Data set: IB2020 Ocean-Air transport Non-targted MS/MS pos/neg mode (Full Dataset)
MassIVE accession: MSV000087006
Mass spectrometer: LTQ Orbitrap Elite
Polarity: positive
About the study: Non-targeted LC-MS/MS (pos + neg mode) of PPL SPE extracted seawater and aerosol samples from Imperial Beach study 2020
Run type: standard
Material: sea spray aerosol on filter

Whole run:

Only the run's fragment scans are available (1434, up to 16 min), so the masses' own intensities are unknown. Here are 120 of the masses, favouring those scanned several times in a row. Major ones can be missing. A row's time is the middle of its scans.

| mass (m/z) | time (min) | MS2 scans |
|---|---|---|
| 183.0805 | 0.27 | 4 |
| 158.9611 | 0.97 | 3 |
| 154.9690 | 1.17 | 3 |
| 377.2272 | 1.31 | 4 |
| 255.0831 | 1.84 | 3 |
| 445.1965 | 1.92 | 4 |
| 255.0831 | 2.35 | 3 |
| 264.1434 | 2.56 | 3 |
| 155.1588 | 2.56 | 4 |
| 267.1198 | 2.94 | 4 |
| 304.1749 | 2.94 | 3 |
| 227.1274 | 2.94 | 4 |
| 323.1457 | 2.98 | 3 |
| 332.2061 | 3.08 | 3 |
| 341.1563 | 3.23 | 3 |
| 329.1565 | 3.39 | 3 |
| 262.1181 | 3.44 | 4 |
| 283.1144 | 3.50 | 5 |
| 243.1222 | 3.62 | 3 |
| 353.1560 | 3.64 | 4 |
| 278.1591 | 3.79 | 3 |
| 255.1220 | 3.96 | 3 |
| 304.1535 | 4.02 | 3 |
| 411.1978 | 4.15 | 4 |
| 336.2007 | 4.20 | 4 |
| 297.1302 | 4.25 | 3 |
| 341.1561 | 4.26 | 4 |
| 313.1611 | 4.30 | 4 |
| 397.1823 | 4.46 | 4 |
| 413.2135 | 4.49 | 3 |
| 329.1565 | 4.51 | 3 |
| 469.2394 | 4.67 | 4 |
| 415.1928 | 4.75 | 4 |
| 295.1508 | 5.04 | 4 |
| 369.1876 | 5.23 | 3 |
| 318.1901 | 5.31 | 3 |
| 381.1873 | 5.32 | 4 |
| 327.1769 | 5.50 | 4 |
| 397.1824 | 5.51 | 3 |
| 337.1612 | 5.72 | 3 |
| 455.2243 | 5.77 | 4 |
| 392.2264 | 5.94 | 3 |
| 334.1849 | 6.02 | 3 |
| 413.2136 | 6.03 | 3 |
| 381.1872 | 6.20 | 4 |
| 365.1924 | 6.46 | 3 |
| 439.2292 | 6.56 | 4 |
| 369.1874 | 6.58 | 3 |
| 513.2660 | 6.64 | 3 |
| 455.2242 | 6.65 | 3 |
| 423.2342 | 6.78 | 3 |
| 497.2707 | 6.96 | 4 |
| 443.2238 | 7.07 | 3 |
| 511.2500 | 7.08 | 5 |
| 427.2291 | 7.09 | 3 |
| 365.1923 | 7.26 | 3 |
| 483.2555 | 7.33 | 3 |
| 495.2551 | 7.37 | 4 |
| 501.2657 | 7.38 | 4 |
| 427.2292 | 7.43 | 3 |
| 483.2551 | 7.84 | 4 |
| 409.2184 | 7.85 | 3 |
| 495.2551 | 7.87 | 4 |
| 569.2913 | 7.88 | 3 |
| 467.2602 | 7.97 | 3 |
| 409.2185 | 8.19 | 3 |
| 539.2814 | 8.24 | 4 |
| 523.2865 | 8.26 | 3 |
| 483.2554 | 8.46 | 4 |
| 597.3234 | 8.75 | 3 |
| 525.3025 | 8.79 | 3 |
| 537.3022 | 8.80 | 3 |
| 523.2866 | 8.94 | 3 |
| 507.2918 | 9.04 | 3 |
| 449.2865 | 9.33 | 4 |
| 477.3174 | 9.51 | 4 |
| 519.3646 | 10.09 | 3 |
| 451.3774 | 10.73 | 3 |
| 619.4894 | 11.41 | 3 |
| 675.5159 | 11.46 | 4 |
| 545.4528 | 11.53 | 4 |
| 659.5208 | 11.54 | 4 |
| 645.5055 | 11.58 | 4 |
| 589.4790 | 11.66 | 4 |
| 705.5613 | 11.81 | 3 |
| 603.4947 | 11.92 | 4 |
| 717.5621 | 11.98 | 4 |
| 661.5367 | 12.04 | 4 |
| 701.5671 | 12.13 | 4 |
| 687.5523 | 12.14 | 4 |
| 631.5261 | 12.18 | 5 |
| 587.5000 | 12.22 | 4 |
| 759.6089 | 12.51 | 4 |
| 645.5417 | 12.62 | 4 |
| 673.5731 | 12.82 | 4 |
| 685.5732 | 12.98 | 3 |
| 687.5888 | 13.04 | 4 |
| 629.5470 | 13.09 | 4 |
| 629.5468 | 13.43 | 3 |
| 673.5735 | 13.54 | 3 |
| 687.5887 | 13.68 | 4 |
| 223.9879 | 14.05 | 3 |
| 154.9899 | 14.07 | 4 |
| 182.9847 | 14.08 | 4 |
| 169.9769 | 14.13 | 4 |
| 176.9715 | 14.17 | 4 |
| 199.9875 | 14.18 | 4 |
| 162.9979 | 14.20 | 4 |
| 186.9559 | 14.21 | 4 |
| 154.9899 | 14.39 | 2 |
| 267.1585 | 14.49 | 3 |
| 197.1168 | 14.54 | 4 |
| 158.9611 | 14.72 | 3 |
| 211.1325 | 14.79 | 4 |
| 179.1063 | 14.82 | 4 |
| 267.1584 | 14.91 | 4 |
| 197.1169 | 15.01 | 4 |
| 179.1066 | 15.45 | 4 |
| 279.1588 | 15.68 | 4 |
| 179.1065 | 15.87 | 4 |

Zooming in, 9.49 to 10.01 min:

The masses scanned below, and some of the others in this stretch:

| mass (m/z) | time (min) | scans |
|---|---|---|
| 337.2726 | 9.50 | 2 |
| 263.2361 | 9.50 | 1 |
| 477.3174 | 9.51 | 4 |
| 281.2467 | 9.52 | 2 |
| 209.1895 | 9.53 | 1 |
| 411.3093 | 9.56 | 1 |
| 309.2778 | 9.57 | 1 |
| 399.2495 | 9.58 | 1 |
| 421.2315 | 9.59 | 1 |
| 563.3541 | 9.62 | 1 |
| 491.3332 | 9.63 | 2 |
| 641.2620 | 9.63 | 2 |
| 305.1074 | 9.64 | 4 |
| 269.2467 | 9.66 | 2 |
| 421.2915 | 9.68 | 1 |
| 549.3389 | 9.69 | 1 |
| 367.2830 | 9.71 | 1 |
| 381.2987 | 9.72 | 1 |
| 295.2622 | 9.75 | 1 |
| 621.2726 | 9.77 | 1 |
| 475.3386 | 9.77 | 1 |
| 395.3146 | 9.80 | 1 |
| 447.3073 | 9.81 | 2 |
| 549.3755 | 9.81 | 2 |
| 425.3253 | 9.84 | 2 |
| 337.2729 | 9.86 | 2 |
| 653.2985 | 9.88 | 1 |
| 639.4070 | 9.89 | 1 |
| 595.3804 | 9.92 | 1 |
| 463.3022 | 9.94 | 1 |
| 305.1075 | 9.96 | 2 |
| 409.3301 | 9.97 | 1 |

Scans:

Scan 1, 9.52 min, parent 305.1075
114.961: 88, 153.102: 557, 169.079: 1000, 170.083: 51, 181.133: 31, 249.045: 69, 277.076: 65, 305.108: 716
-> [M+H]+ of C12H21N2O3PS: diazinon, CCOP(=S)(OCC)Oc1cc(C)nc(C(C)C)n1. Likely class: Carboxylic acids and derivatives.
Possible structures for C12H21N2O3PS [M+H]+ (probability): 93% diazinon, CCOP(=S)(OCC)Oc1cc(C)nc(C(C)C)n1; 7% not listed
Assigned peaks: 114.961 H4O3PS+; 169.079 C8H13N2S+; 249.045 C8H14N2O3PS+ (loss of C4H8); 277.076 C10H18N2O3PS+ (loss of C2H4); 305.108 C12H22N2O3PS+ (precursor)

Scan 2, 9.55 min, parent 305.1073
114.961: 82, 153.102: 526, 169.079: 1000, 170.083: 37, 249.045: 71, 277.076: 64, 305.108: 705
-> [M+H]+ of C12H21N2O3PS: diazinon, CCOP(=S)(OCC)Oc1cc(C)nc(C(C)C)n1. Likely class: Carboxylic acids and derivatives.
Possible structures for C12H21N2O3PS [M+H]+ (probability): 93% diazinon, CCOP(=S)(OCC)Oc1cc(C)nc(C(C)C)n1; 7% not listed
Assigned peaks: 114.961 H4O3PS+; 169.079 C8H13N2S+; 249.045 C8H14N2O3PS+ (loss of C4H8); 277.076 C10H18N2O3PS+ (loss of C2H4); 305.108 C12H22N2O3PS+ (precursor)

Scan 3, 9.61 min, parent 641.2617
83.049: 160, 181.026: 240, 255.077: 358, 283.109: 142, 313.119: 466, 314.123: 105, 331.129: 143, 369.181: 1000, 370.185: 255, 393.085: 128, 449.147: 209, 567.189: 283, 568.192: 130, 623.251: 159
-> Formula only (level 4): C32H37FN4O9, [M+H]+.
Assigned peaks: 83.049 C5H7O+; 181.026 C4H6FN2O5+; 567.189 C28H28FN4O8+ (loss of C4H10O); 623.251 C32H36FN4O8+ (loss of H2O)

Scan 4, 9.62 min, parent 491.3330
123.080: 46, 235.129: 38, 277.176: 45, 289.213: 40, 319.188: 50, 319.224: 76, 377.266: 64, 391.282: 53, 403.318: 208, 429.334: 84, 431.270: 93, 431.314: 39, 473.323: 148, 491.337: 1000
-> Likely formula C27H48O6 ([M+Na]+, ion C27H48NaO6+).
Assigned peaks: 235.129 C12H20NaO3+; 277.176 C15H26NaO3+; 289.213 C17H30NaO2+; 319.188 C17H28NaO4+; 429.334 C26H46NaO3+ (loss of CH2O3); 473.323 C27H46NaO5+ (loss of H2O); 491.337 C27H48NaO6+ (precursor)

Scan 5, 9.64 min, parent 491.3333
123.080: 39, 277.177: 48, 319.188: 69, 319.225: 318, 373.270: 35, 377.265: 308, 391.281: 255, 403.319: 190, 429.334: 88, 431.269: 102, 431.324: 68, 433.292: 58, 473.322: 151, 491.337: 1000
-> Likely formula C27H48O6 ([M+Na]+, ion C27H48NaO6+).
Assigned peaks: 319.188 C17H28NaO4+; 373.270 C22H38NaO3+; 429.334 C26H46NaO3+ (loss of CH2O3); 473.322 C27H46NaO5+ (loss of H2O); 491.337 C27H48NaO6+ (precursor)

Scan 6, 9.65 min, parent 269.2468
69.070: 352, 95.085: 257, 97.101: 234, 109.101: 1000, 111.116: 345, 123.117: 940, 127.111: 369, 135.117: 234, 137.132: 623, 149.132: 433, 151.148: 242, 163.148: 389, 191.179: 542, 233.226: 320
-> Likely formula C17H32O2 ([M+H]+, ion C17H33O2+).
Possible structures for C17H32O2 [M+H]+ (probability): 16% CC(O)CC1C(C)(O)CCC2C(C)(C)CCCC21C; 84% not listed
Assigned peaks: 69.070 C5H9+; 95.085 C7H11+; 97.101 C7H13+; 109.101 C8H13+; 111.116 C8H15+; 123.117 C9H15+; 127.111 C8H15O+; 135.117 C10H15+; 137.132 C10H17+; 151.148 C11H19+; 191.179 C14H23+; 233.226 C17H29+ (loss of 2 H2O)

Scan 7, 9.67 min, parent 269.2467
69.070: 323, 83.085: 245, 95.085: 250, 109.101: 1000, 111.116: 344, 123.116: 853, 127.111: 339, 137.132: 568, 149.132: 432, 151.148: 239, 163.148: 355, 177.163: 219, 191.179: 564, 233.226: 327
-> Likely formula C17H32O2 ([M+H]+, ion C17H33O2+).
Possible structures for C17H32O2 [M+H]+ (probability): 16% CC(O)CC1C(C)(O)CCC2C(C)(C)CCCC21C; 84% not listed
Assigned peaks: 69.070 C5H9+; 83.085 C6H11+; 95.085 C7H11+; 109.101 C8H13+; 111.116 C8H15+; 123.116 C9H15+; 127.111 C8H15O+; 137.132 C10H17+; 151.148 C11H19+; 191.179 C14H23+; 233.226 C17H29+ (loss of 2 H2O)

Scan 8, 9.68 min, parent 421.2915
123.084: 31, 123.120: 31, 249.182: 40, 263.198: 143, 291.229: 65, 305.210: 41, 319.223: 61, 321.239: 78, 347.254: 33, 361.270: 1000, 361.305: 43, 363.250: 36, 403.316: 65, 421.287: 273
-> Ion formula probably C23H42NaO5+.
Assigned peaks: 263.198 C15H28NaO2+; 291.229 C17H32NaO2+; 305.210 C17H30NaO3+; 319.223 C18H32NaO3+; 321.239 C18H34NaO3+; 361.270 C21H38NaO3+ (loss of C2H4O2); 421.287 C23H42NaO5+ (precursor)

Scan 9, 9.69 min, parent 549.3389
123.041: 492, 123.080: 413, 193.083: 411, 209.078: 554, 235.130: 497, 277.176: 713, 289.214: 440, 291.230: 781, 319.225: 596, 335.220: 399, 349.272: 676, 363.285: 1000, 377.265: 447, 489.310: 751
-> No confident formula. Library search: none.

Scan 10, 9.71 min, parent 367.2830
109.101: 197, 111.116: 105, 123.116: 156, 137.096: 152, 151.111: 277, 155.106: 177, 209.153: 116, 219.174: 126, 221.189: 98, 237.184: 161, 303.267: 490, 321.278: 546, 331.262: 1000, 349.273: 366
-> Composition C22H39O4+; not identified further.
Assigned peaks: 109.101 C8H13+; 111.116 C8H15+; 123.116 C9H15+; 137.096 C9H13O+; 151.111 C10H15O+; 155.106 C9H15O2+; 209.153 C13H21O2+; 219.174 C15H23O+; 221.189 C15H25O+; 237.184 C15H25O2+; 303.267 C21H35O+ (loss of CH2O2 + H2O); 321.278 C21H37O2+ (loss of CH2O2); 331.262 C22H35O2+ (loss of 2 H2O); 349.273 C22H37O3+ (loss of H2O)

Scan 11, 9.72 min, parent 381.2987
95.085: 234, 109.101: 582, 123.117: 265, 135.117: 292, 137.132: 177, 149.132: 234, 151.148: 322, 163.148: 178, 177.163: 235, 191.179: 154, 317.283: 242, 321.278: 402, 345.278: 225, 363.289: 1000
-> Composition C23H41O4+; not identified further.
Assigned peaks: 95.085 C7H11+; 109.101 C8H13+; 123.117 C9H15+; 135.117 C10H15+; 137.132 C10H17+; 149.132 C11H17+; 151.148 C11H19+; 163.148 C12H19+; 177.163 C13H21+; 191.179 C14H23+; 317.283 C22H37O+ (loss of CH2O2 + H2O); 321.278 C21H37O2+ (loss of C2H4O2); 345.278 C23H37O2+ (loss of 2 H2O); 363.289 C23H39O3+ (loss of H2O)

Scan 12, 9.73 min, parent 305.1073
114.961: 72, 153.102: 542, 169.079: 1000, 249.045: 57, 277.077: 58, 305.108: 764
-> [M+H]+ of C12H21N2O3PS: diazinon, CCOP(=S)(OCC)Oc1cc(C)nc(C(C)C)n1. Likely class: Carboxylic acids and derivatives.
Possible structures for C12H21N2O3PS [M+H]+ (probability): 93% diazinon, CCOP(=S)(OCC)Oc1cc(C)nc(C(C)C)n1; 7% not listed
Assigned peaks: 114.961 H4O3PS+; 169.079 C8H13N2S+; 249.045 C8H14N2O3PS+ (loss of C4H8); 277.077 C10H18N2O3PS+ (loss of C2H4); 305.108 C12H22N2O3PS+ (precursor)

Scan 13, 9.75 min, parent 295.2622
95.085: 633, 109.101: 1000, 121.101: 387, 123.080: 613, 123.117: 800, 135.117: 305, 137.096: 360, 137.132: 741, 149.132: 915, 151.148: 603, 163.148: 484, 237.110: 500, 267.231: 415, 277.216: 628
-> Composition C19H35O2+; not identified further.
Assigned peaks: 95.085 C7H11+; 109.101 C8H13+; 121.101 C9H13+; 123.117 C9H15+; 135.117 C10H15+; 137.096 C9H13O+; 137.132 C10H17+; 149.132 C11H17+; 151.148 C11H19+; 163.148 C12H19+; 267.231 C17H31O2+ (loss of C2H4)

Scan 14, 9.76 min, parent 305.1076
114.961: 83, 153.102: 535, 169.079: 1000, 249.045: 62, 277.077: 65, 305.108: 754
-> [M+H]+ of C12H21N2O3PS: diazinon, CCOP(=S)(OCC)Oc1cc(C)nc(C(C)C)n1.
Possible structures for C12H21N2O3PS [M+H]+ (probability): 93% diazinon, CCOP(=S)(OCC)Oc1cc(C)nc(C(C)C)n1; 7% not listed
Assigned peaks: 114.961 H4O3PS+; 169.079 C8H13N2S+; 249.045 C8H14N2O3PS+ (loss of C4H8); 277.077 C10H18N2O3PS+ (loss of C2H4); 305.108 C12H22N2O3PS+ (precursor)

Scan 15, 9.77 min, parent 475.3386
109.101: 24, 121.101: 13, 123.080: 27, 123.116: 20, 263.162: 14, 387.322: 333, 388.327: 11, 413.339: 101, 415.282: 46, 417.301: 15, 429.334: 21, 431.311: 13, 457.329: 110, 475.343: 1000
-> Precursor loses H2O to 457.329. Formula candidates: C29H47O5+ 0.63; C24H47N2O7+ 0.20; C27H48NaO5+ 0.11. If C29H47O5+: assigned product ions: 457.329 C29H45O4+, 429.334 C28H45O3+, 417.301 C26H41O4+, 415.282 C26H39O4+, 413.339 C28H45O2+, 387.322 C26H43O2+, 263.162 C16H23O3+, 123.116 C9H15+, 109.101 C8H13+. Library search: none.

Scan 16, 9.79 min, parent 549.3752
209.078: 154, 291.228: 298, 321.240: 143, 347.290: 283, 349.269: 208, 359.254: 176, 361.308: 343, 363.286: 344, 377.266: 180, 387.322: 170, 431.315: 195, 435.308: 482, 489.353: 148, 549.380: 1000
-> Precursor loses C2H4O2 to 489.353, C6H10O5 to 387.322. Formula candidates: C30H54NaO7+ 0.58. Top candidate: [M+Na]+ of C30H54O7. If C30H54NaO7+: fragments: 359.254 C21H36NaO3+, 349.269 C20H38NaO3+, 347.290 C21H40NaO2+, 291.228 C17H32NaO2+, 209.078 C9H14NaO4+. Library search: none.

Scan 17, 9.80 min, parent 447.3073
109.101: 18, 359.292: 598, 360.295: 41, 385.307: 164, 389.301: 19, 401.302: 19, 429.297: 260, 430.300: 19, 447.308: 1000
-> Likely formula C25H44O5 ([M+Na]+, ion C25H44NaO5+).
Assigned peaks: 385.307 C24H42NaO2+ (loss of CH2O3); 429.297 C25H42NaO4+ (loss of H2O); 447.308 C25H44NaO5+ (precursor)

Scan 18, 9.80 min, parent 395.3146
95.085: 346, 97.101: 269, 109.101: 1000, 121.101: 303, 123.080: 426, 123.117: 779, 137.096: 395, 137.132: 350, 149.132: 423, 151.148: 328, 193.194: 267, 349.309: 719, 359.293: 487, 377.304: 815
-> Composition C24H43O4+; not identified further.
Assigned peaks: 95.085 C7H11+; 97.101 C7H13+; 109.101 C8H13+; 121.101 C9H13+; 123.117 C9H15+; 137.096 C9H13O+; 137.132 C10H17+; 149.132 C11H17+; 151.148 C11H19+; 193.194 C14H25+; 349.309 C23H41O2+ (loss of CH2O2); 359.293 C24H39O2+ (loss of 2 H2O); 377.304 C24H41O3+ (loss of H2O)

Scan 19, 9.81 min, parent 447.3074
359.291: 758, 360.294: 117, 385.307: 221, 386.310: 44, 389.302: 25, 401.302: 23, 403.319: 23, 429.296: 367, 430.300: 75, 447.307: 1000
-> Likely formula C25H44O5 ([M+Na]+, ion C25H44NaO5+).
Assigned peaks: 385.307 C24H42NaO2+ (loss of CH2O3); 429.296 C25H42NaO4+ (loss of H2O); 447.307 C25H44NaO5+ (precursor)

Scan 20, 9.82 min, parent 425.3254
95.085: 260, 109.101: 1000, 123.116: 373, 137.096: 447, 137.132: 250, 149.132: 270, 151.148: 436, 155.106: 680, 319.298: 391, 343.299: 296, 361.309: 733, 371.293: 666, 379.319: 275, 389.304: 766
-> Appears at about the same time as scan 17, and the two masses fit one molecule, C25H44O5, as [M+Na]+ there and [M+H]+ here. The ion is then C25H45O5+.
Assigned peaks: 95.085 C7H11+; 109.101 C8H13+; 123.116 C9H15+; 137.096 C9H13O+; 137.132 C10H17+; 149.132 C11H17+; 151.148 C11H19+; 155.106 C9H15O2+; 319.298 C22H39O+; 343.299 C24H39O+; 361.309 C24H41O2+ (loss of CH2O2 + H2O); 371.293 C25H39O2+ (loss of 3 H2O); 379.319 C24H43O3+ (loss of CH2O2); 389.304 C25H41O3+ (loss of 2 H2O)

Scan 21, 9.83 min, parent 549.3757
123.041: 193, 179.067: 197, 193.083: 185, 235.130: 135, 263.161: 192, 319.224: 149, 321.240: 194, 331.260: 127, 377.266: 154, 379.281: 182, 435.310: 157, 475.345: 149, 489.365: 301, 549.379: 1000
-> No confident formula. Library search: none.

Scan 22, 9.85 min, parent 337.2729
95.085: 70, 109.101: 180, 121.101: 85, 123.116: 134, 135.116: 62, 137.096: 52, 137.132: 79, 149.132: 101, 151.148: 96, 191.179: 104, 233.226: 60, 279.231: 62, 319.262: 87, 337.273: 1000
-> Composition C21H37O3+; not identified further.
Assigned peaks: 95.085 C7H11+; 109.101 C8H13+; 121.101 C9H13+; 123.116 C9H15+; 135.116 C10H15+; 137.096 C9H13O+; 137.132 C10H17+; 149.132 C11H17+; 151.148 C11H19+; 191.179 C14H23+; 233.226 C17H29+; 279.231 C18H31O2+ (loss of C3H6O); 319.262 C21H35O2+ (loss of H2O); 337.273 C21H37O3+ (precursor)

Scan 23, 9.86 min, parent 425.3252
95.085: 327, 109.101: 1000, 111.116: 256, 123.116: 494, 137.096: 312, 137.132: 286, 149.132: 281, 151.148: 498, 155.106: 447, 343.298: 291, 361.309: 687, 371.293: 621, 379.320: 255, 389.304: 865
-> Appears at about the same time as scan 17, and together they fit one molecule, C25H44O5, as [M+Na]+ there and [M+H]+ here. That would make the ion C25H45O5+.
Assigned peaks: 95.085 C7H11+; 109.101 C8H13+; 111.116 C8H15+; 123.116 C9H15+; 137.096 C9H13O+; 137.132 C10H17+; 149.132 C11H17+; 151.148 C11H19+; 155.106 C9H15O2+; 343.298 C24H39O+; 361.309 C24H41O2+ (loss of CH2O2 + H2O); 371.293 C25H39O2+ (loss of 3 H2O); 379.320 C24H43O3+ (loss of CH2O2); 389.304 C25H41O3+ (loss of 2 H2O)

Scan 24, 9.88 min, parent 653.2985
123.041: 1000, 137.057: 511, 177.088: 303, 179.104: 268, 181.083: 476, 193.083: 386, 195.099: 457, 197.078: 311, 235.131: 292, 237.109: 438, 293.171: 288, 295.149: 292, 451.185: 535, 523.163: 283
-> Formula candidates: C40H42N2NaO5+ 0.20. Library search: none.

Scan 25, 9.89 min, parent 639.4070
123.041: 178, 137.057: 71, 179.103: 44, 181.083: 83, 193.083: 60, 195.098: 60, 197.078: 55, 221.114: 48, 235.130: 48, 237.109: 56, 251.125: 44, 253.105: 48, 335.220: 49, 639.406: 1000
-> Tentatively Nonoxynol-9, CCCCCCCCCc1ccc(OCCOCCOCCOCCOCCOCCOCCOCCOCCO)cc1 or a related isomer (C33H60O10, [M+Na]+). This ion alone may not settle the call.
Assigned peaks: 137.057 C6H10NaO2+; 179.103 C9H16NaO2+; 181.083 C8H14NaO3+; 193.083 C9H14NaO3+; 195.098 C9H16NaO3+; 197.078 C8H14NaO4+; 221.114 C11H18NaO3+; 235.130 C12H20NaO3+; 237.109 C11H18NaO4+; 639.406 C33H60NaO10+ (precursor)

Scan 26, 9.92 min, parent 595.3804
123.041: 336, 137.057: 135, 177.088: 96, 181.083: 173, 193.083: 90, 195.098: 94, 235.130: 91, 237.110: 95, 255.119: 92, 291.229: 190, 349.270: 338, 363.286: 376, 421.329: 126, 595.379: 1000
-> Likely formula C31H56O9 ([M+Na]+, ion C31H56NaO9+). This ion alone may not settle the call.
Assigned peaks: 137.057 C6H10NaO2+; 177.088 C9H14NaO2+; 181.083 C8H14NaO3+; 193.083 C9H14NaO3+; 195.098 C9H16NaO3+; 235.130 C12H20NaO3+; 255.119 C11H20NaO5+; 291.229 C17H32NaO2+; 349.270 C20H38NaO3+; 363.286 C21H40NaO3+; 595.379 C31H56NaO9+ (precursor)

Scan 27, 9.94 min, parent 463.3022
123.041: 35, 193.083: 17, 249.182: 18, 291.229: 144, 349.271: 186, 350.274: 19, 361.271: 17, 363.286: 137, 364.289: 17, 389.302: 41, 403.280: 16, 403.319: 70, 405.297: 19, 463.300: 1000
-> Precursor loses C2H2O3 to 389.302. No confident formula. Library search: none.

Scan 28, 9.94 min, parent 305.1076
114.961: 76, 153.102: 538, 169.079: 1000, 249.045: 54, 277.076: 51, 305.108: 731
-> [M+H]+ of C12H21N2O3PS: diazinon, CCOP(=S)(OCC)Oc1cc(C)nc(C(C)C)n1.
Possible structures for C12H21N2O3PS [M+H]+ (probability): 93% diazinon, CCOP(=S)(OCC)Oc1cc(C)nc(C(C)C)n1; 7% not listed
Assigned peaks: 114.961 H4O3PS+; 169.079 C8H13N2S+; 249.045 C8H14N2O3PS+ (loss of C4H8); 277.076 C10H18N2O3PS+ (loss of C2H4); 305.108 C12H22N2O3PS+ (precursor)

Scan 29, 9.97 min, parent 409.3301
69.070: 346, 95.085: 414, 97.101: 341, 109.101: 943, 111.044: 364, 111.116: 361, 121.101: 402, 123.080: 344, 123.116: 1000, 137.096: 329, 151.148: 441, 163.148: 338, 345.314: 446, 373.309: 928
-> Composition C25H45O4+; not identified further.
Assigned peaks: 69.070 C5H9+; 95.085 C7H11+; 97.101 C7H13+; 109.101 C8H13+; 111.044 C6H7O2+; 111.116 C8H15+; 121.101 C9H13+; 123.116 C9H15+; 137.096 C9H13O+; 151.148 C11H19+; 163.148 C12H19+; 345.314 C24H41O+ (loss of CH2O2 + H2O); 373.309 C25H41O2+ (loss of 2 H2O)

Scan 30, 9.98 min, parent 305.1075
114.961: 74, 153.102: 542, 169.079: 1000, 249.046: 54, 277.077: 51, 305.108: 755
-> [M+H]+ of C12H21N2O3PS: diazinon, CCOP(=S)(OCC)Oc1cc(C)nc(C(C)C)n1.
Possible structures for C12H21N2O3PS [M+H]+ (probability): 93% diazinon, CCOP(=S)(OCC)Oc1cc(C)nc(C(C)C)n1; 7% not listed
Assigned peaks: 114.961 H4O3PS+; 169.079 C8H13N2S+; 249.046 C8H14N2O3PS+ (loss of C4H8); 277.077 C10H18N2O3PS+ (loss of C2H4); 305.108 C12H22N2O3PS+ (precursor)

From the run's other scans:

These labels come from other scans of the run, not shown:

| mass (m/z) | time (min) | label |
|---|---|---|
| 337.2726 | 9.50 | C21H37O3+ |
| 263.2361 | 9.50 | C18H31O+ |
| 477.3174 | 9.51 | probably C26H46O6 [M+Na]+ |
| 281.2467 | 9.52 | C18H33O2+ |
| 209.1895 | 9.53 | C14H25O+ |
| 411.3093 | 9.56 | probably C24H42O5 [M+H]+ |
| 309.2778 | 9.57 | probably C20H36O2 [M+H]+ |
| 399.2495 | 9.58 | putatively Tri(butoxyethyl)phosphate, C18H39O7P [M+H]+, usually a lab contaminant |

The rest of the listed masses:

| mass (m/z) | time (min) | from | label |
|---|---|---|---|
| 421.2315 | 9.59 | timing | probably [M+Na]+ of the molecule that gives 399.2495 (putatively Tri(butoxyethyl)phosphate), usually a lab contaminant |
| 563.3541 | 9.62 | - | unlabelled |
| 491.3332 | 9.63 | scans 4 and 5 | probably C27H48O6 [M+Na]+ |
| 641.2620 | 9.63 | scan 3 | probably C32H37FN4O9 [M+H]+ |
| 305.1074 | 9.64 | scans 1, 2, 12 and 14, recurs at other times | diazinon, C12H21N2O3PS [M+H]+ (perhaps background, or a peak's tail) |
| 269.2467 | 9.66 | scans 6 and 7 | probably C17H32O2 [M+H]+ |
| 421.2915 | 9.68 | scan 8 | tentatively C23H42NaO5+ |
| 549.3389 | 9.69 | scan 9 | unlabelled |
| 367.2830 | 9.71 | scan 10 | C22H39O4+ |
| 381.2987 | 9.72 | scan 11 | C23H41O4+ |
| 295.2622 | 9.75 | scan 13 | C19H35O2+ |
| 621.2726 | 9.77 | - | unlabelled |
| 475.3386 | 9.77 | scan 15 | unlabelled |
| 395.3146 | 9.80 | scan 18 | C24H43O4+ |
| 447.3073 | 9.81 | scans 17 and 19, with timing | probably [M+Na]+ of the molecule that gives 425.3253 (C25H44O5) |
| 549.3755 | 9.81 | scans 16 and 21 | unlabelled |
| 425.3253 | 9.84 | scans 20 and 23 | probably C25H44O5 [M+H]+ |
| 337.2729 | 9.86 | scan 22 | C21H37O3+ |
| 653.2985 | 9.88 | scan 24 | unlabelled |
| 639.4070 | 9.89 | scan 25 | tentatively Nonoxynol-9 or an isomer, C33H60O10 [M+Na]+, usually a lab contaminant |
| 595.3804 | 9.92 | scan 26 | probably C31H56O9 [M+Na]+ |
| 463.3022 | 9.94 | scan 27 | unlabelled |
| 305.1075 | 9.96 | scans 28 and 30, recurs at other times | diazinon, C12H21N2O3PS [M+H]+ (perhaps background, or a peak's tail) |
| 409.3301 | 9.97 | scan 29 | C25H45O4+ |

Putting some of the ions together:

- At 9.58 min, 2 masses probably come from one molecule, putatively Tri(butoxyethyl)phosphate (C18H39O7P), usually a lab contaminant: 399.2495 [M+H]+ and 421.2315 [M+Na]+.
- At 9.84 min, 2 masses probably come from one molecule, C25H44O5: 425.3253 [M+H]+ and 447.3073 [M+Na]+.